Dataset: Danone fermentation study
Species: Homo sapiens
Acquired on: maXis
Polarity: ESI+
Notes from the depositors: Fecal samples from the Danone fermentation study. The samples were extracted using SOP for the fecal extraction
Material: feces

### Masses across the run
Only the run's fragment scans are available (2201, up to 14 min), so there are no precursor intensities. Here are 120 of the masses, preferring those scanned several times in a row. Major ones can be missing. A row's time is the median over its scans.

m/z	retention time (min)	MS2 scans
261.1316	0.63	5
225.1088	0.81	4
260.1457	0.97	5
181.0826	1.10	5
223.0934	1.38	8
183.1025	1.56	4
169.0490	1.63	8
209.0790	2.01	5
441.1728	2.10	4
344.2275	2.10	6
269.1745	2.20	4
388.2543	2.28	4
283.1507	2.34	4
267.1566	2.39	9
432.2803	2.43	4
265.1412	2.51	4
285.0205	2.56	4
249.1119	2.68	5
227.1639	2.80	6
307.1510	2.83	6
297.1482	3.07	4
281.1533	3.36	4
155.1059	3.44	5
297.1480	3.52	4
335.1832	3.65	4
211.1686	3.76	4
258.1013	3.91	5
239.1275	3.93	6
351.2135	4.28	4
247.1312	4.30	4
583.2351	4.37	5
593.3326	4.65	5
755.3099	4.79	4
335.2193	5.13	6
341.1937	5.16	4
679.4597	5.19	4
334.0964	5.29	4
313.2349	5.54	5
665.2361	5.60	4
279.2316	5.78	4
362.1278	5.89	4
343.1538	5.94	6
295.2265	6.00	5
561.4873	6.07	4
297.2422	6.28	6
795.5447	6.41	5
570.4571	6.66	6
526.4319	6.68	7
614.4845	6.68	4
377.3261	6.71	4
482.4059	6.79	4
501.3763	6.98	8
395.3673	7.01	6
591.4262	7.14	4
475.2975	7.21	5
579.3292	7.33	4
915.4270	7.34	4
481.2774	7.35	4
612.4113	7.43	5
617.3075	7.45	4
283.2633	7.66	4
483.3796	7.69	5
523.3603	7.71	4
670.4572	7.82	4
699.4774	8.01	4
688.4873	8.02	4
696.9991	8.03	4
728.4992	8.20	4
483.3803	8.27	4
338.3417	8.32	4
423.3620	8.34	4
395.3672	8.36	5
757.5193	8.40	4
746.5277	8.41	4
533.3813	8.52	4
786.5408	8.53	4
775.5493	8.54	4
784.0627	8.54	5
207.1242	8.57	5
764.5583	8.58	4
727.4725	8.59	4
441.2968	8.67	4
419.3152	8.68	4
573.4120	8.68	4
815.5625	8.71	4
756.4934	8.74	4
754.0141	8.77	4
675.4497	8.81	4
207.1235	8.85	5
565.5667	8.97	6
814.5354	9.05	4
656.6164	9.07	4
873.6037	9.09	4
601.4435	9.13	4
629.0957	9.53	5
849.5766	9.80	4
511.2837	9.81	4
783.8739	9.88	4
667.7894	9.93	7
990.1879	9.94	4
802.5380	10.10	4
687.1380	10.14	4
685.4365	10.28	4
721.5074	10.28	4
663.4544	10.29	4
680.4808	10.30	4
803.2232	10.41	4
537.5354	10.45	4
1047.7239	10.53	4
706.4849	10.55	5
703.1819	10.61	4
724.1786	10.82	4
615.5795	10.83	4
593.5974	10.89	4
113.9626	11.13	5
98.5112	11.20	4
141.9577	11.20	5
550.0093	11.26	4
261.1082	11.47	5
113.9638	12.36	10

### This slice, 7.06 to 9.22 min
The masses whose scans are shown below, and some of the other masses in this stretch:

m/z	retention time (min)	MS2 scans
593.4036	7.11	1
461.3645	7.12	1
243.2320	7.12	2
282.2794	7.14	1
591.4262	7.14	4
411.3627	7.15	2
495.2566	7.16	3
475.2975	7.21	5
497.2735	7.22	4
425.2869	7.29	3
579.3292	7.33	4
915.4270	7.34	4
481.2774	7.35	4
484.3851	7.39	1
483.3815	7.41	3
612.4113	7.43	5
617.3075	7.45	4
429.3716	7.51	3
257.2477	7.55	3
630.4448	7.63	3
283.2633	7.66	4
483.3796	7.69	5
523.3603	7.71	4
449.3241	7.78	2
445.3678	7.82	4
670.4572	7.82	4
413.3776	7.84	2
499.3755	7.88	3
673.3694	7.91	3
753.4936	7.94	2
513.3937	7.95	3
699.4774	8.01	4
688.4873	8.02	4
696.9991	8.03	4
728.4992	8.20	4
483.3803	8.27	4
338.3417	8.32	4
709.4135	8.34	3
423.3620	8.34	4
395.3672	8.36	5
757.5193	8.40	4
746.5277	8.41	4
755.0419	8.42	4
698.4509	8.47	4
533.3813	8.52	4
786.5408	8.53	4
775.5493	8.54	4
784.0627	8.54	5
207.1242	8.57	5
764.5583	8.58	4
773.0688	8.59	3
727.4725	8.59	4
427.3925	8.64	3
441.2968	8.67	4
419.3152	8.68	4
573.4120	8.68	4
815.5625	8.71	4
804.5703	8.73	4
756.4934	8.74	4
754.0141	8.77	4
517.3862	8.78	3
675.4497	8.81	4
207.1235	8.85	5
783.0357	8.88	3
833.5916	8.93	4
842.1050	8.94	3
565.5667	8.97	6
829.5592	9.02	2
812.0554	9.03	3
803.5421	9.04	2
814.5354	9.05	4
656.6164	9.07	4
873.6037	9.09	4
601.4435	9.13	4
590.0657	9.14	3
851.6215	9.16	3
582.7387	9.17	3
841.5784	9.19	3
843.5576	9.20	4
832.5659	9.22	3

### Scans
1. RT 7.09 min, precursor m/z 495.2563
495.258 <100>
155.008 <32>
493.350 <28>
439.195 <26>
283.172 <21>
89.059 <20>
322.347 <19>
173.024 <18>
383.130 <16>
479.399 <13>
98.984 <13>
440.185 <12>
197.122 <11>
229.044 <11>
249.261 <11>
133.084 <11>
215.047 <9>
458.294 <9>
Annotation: Neutral losses: C4H8 to 439.195. Fragments with one fitting formula: 89.059 C4H9O2+. Formula: undetermined. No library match.

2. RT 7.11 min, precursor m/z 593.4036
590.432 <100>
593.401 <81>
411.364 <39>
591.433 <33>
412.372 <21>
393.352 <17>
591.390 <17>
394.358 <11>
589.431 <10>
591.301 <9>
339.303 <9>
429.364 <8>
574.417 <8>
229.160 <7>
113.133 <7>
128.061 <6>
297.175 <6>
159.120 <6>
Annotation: Fragments with one fitting formula: 113.133 C8H17+. Formula: undetermined. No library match.

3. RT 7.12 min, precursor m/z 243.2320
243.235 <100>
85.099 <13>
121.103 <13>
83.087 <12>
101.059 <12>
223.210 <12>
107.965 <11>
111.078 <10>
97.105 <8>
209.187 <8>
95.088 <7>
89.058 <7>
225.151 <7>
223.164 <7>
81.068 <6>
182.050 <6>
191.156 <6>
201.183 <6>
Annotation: Best ion formula, uncertain: C15H31O2+.

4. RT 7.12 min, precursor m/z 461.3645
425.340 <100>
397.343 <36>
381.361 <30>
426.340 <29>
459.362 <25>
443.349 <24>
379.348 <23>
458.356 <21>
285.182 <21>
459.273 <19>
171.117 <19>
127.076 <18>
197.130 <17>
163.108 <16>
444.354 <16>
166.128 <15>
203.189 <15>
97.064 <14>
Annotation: Composition C29H49O4+; not identified further. A better scan would help confirm this.

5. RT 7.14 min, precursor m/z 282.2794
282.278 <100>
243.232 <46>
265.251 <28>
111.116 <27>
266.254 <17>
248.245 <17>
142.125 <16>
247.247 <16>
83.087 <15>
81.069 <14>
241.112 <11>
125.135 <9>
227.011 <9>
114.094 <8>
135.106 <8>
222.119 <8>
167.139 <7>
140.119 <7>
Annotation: Assigned product ions: 265.251 C18H33O+, 111.116 C8H15+, 81.069 C6H9+. Composition C18H36NO+; not identified further.

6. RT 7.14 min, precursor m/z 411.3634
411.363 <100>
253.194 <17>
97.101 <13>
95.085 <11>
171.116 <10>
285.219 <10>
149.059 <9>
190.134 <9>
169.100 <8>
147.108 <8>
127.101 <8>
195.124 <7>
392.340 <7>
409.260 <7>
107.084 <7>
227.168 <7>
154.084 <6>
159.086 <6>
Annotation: Best ion formula, uncertain: C29H47O+. A better scan would help confirm this.

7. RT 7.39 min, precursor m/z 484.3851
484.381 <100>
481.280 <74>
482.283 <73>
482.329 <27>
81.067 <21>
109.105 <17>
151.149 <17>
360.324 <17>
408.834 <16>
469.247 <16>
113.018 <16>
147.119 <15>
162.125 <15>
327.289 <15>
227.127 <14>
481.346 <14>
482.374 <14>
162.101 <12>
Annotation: Fragments with one fitting formula: 151.149 C11H19+. Formula: undetermined. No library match.

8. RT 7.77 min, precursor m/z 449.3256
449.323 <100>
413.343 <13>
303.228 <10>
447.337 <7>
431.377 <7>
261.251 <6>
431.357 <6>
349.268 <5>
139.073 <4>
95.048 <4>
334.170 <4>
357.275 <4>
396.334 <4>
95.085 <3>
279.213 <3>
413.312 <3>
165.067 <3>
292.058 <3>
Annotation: Fragments with one fitting formula: 95.085 C7H11+. Formula: undetermined. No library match.

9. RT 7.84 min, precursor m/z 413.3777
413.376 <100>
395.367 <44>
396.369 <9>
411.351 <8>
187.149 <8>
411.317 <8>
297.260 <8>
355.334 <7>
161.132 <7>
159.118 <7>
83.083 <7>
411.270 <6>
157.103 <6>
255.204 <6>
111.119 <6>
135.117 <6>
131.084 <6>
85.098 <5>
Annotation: Neutral losses: H2O to 395.367. Composition C29H49O+; not identified further.

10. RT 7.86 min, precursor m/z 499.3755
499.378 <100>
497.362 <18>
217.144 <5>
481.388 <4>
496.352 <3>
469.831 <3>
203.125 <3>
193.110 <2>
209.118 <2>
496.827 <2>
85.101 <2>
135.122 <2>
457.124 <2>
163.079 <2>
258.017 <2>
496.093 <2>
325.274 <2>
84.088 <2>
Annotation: Best ion formula, uncertain: C30H52NaO4+. A better scan would help confirm this.

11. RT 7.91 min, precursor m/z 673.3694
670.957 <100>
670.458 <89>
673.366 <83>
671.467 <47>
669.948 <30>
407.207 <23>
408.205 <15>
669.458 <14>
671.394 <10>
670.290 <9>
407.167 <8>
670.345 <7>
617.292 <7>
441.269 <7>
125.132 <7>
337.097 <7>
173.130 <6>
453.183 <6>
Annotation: Best ion formula, uncertain: C39H54NaO8+. This ion alone may not settle the call. Much of the strong signal is not assigned to this ion.

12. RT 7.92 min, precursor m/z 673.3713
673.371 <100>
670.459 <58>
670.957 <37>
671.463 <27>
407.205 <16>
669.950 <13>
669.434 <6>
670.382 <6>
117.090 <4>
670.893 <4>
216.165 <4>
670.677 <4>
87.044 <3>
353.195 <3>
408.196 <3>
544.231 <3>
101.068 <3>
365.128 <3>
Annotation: Best ion formula, uncertain: C39H54NaO8+. This ion alone may not settle the call. Much of the strong signal is not assigned to this ion.

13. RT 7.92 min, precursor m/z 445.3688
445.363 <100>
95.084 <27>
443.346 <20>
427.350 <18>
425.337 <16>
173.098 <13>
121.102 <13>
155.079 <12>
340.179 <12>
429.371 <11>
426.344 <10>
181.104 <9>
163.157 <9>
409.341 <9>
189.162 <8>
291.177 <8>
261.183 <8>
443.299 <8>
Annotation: Fragments with one fitting formula: 121.102 C9H13+. Formula: undetermined. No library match.

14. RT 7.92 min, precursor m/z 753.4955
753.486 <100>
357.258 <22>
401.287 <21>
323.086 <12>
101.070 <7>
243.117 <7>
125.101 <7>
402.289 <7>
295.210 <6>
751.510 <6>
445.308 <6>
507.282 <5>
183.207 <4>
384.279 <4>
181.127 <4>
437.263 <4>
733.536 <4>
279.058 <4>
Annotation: Fragments with one fitting formula: 101.070 C4H9N2O+. Formula: undetermined. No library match.

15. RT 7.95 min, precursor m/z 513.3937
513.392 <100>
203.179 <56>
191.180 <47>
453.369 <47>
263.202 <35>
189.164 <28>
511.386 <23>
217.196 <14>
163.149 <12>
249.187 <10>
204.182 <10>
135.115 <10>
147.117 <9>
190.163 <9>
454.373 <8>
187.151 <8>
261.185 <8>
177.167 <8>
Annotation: Composition C33H53O4+; not identified further. A better scan would help confirm this.

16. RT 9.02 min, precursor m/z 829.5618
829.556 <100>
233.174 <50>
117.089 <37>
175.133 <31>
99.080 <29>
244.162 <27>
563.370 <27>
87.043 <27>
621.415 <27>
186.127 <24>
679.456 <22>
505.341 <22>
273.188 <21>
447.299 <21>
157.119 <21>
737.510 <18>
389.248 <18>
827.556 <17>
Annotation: Fragments with one fitting formula: 87.043 C4H7O2+. Formula: undetermined. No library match.

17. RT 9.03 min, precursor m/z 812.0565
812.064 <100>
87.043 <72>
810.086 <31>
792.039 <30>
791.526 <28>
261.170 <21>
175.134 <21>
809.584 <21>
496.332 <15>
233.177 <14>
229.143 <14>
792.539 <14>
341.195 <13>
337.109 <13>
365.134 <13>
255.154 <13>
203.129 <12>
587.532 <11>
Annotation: Fragments with one fitting formula: 87.043 C4H7O2+. Formula: undetermined. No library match.

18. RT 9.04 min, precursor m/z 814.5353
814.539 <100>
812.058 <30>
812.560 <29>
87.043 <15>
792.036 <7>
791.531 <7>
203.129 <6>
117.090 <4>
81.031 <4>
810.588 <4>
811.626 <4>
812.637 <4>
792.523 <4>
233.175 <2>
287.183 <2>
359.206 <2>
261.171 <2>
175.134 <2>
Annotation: Fragments with one fitting formula: 87.043 C4H7O2+. Formula: undetermined. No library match.

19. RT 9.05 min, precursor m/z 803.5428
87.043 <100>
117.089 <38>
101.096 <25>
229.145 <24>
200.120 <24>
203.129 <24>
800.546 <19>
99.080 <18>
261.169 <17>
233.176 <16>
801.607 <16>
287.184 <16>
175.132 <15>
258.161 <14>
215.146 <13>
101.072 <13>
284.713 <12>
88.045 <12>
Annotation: Best ion formula, uncertain: C48H76NaO8+. A better scan would help confirm this.

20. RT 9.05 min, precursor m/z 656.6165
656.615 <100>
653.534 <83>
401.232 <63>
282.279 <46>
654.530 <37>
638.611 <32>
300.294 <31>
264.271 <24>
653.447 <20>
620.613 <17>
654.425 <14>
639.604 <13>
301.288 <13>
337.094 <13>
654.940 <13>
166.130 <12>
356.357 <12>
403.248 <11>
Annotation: Fragments: 301.288 C22H37+, 282.279 C18H36NO+. Best ion formula, uncertain: C40H82NO5+. Much of the strong signal is not assigned to this ion.

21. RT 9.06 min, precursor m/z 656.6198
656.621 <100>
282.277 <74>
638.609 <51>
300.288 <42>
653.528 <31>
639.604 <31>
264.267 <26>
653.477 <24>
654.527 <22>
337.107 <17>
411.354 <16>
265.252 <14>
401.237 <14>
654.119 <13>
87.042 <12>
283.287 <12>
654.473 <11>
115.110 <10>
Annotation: Neutral losses: H2O to 638.609. Assigned product ions: 638.609 C40H80NO4+, 300.288 C18H38NO2+, 282.277 C18H36NO+, 265.252 C18H33O+. Likely the lipid Cer 40:0;O4 (C40H81NO5, [M+H]+).

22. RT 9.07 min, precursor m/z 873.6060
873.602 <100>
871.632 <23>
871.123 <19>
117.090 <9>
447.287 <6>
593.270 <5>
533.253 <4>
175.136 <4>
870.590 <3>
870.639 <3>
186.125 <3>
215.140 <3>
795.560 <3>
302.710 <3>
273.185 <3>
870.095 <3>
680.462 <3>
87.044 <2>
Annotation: Neutral losses: C6H6 to 795.560. Fragments with one fitting formula: 87.044 C4H7O2+. Formula: undetermined. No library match.

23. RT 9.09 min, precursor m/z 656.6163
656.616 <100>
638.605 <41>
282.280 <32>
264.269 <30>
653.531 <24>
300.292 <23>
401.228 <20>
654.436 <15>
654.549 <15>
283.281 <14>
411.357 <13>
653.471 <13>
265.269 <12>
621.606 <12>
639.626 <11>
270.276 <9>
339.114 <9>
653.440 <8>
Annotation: Neutral losses: H2O to 638.605. Fragments: 638.605 C40H80NO4+, 282.280 C18H36NO+. Tentatively the lipid Cer 40:0;O4 (C40H81NO5, [M+H]+).

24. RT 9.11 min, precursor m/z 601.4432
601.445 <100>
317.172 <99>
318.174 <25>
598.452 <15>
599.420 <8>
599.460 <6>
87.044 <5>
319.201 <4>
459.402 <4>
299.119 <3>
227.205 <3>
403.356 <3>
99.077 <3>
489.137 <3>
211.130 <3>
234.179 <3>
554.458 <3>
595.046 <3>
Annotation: Best ion formula, uncertain: C37H61O6+. A better scan would help confirm this.

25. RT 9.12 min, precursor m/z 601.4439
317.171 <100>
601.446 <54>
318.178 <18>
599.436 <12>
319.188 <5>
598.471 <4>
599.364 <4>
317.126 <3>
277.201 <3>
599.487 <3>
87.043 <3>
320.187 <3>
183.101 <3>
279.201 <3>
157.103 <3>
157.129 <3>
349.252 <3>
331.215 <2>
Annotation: Best ion formula, uncertain: C37H61O6+. A better scan would help confirm this. Much of the strong signal is not assigned to this ion.

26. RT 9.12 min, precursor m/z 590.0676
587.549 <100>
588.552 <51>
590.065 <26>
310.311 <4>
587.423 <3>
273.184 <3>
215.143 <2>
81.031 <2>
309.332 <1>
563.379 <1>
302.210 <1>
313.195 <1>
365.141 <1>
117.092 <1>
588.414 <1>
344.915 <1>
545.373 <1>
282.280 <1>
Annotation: Reads as inorganic or metal-containing ion. A better scan would help confirm this.

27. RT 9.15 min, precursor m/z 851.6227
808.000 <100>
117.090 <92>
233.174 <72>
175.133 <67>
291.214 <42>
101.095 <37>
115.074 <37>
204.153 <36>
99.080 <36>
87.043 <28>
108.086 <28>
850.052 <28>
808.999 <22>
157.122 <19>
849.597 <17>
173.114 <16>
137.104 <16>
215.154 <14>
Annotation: Fragments with one fitting formula: 157.122 C9H17O2+, 87.043 C4H7O2+. Formula: undetermined. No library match.

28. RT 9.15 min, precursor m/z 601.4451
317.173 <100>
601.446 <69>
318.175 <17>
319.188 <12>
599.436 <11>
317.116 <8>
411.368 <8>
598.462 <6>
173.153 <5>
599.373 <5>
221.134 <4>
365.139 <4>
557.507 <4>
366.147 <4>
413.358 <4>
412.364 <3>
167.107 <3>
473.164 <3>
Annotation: Best ion formula, uncertain: C37H61O6+. A better scan would help confirm this.

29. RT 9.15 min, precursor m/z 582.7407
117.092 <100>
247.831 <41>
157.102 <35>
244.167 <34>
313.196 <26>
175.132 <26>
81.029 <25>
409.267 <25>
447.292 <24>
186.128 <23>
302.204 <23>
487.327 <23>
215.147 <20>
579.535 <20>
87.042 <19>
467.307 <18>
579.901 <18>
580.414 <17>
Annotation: Fragments with one fitting formula: 157.102 C12H13+, 117.092 C6H13O2+. Formula: undetermined. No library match.

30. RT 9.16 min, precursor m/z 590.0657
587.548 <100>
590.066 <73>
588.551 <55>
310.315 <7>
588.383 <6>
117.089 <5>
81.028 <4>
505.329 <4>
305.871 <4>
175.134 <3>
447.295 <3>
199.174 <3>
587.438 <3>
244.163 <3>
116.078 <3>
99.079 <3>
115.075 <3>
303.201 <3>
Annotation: Reads as inorganic or metal-containing ion. A better scan would help confirm this.

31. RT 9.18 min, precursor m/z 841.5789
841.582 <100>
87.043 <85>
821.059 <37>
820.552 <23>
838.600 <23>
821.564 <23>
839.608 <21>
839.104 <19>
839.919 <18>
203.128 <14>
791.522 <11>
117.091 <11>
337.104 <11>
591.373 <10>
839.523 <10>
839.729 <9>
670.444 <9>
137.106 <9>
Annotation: Fragments with one fitting formula: 137.106 C8H13N2+, 87.043 C4H7O2+. Formula: undetermined. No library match.

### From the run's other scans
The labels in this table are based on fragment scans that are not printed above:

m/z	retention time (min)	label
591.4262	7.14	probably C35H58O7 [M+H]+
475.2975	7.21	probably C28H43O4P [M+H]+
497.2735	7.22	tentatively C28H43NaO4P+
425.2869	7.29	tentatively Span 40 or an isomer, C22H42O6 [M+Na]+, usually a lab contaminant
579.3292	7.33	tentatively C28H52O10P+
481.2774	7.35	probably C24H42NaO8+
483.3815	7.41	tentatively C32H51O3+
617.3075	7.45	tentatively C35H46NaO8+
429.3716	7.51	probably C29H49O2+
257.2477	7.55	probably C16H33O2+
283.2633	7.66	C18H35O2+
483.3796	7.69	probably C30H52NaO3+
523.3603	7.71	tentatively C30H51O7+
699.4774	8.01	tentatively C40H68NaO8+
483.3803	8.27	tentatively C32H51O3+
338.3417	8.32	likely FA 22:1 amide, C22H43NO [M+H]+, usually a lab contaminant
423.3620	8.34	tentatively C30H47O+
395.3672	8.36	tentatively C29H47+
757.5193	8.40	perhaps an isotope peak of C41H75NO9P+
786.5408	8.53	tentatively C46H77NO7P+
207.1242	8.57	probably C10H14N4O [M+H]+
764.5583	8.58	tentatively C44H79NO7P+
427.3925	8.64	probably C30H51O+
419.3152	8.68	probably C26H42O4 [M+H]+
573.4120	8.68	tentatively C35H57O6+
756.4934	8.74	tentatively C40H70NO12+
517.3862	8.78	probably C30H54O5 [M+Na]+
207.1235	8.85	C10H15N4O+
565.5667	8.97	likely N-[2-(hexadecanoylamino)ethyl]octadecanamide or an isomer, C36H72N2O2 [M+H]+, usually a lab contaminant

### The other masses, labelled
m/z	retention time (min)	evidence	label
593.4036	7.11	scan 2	not assigned
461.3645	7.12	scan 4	probably C29H49O4+
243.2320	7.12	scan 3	tentatively C15H31O2+
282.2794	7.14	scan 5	probably C18H36NO+
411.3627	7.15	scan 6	tentatively C29H47O+
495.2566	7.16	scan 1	not assigned
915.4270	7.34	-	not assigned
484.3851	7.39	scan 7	not assigned
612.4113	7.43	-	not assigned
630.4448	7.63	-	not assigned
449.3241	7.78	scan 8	not assigned
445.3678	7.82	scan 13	not assigned
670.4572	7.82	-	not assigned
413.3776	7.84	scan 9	probably C29H49O+
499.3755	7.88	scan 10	tentatively C30H52NaO4+
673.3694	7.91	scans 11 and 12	tentatively C39H54NaO8+ (the spectrum may be mixed)
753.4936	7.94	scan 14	not assigned
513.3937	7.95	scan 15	probably C33H53O4+
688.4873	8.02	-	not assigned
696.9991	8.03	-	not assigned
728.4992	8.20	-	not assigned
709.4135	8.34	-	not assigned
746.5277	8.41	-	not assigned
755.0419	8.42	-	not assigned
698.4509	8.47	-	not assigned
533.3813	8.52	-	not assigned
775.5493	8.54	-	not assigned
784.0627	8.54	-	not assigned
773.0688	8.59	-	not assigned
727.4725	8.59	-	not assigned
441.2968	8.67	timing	probably [M+Na]+ of the molecule that gives 419.3152 (C26H42O4)
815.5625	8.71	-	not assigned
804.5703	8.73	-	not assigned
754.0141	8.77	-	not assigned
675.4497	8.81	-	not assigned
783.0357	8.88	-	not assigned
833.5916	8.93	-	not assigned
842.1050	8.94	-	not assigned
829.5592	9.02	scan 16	not assigned
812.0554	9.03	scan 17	not assigned
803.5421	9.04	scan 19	tentatively C48H76NaO8+
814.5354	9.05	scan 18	not assigned
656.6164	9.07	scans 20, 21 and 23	likely Cer 40:0;O4, C40H81NO5 [M+H]+
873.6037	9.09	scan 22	not assigned
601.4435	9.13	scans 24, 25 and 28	tentatively C37H61O6+
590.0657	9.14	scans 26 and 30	probably an inorganic or metal-containing ion
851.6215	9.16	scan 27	not assigned
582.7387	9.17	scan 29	not assigned
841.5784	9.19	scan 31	not assigned
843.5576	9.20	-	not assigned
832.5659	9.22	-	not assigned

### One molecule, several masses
- At 8.68 min, 2 masses probably come from one molecule, C26H42O4: 419.3152 [M+H]+ and 441.2968 [M+Na]+.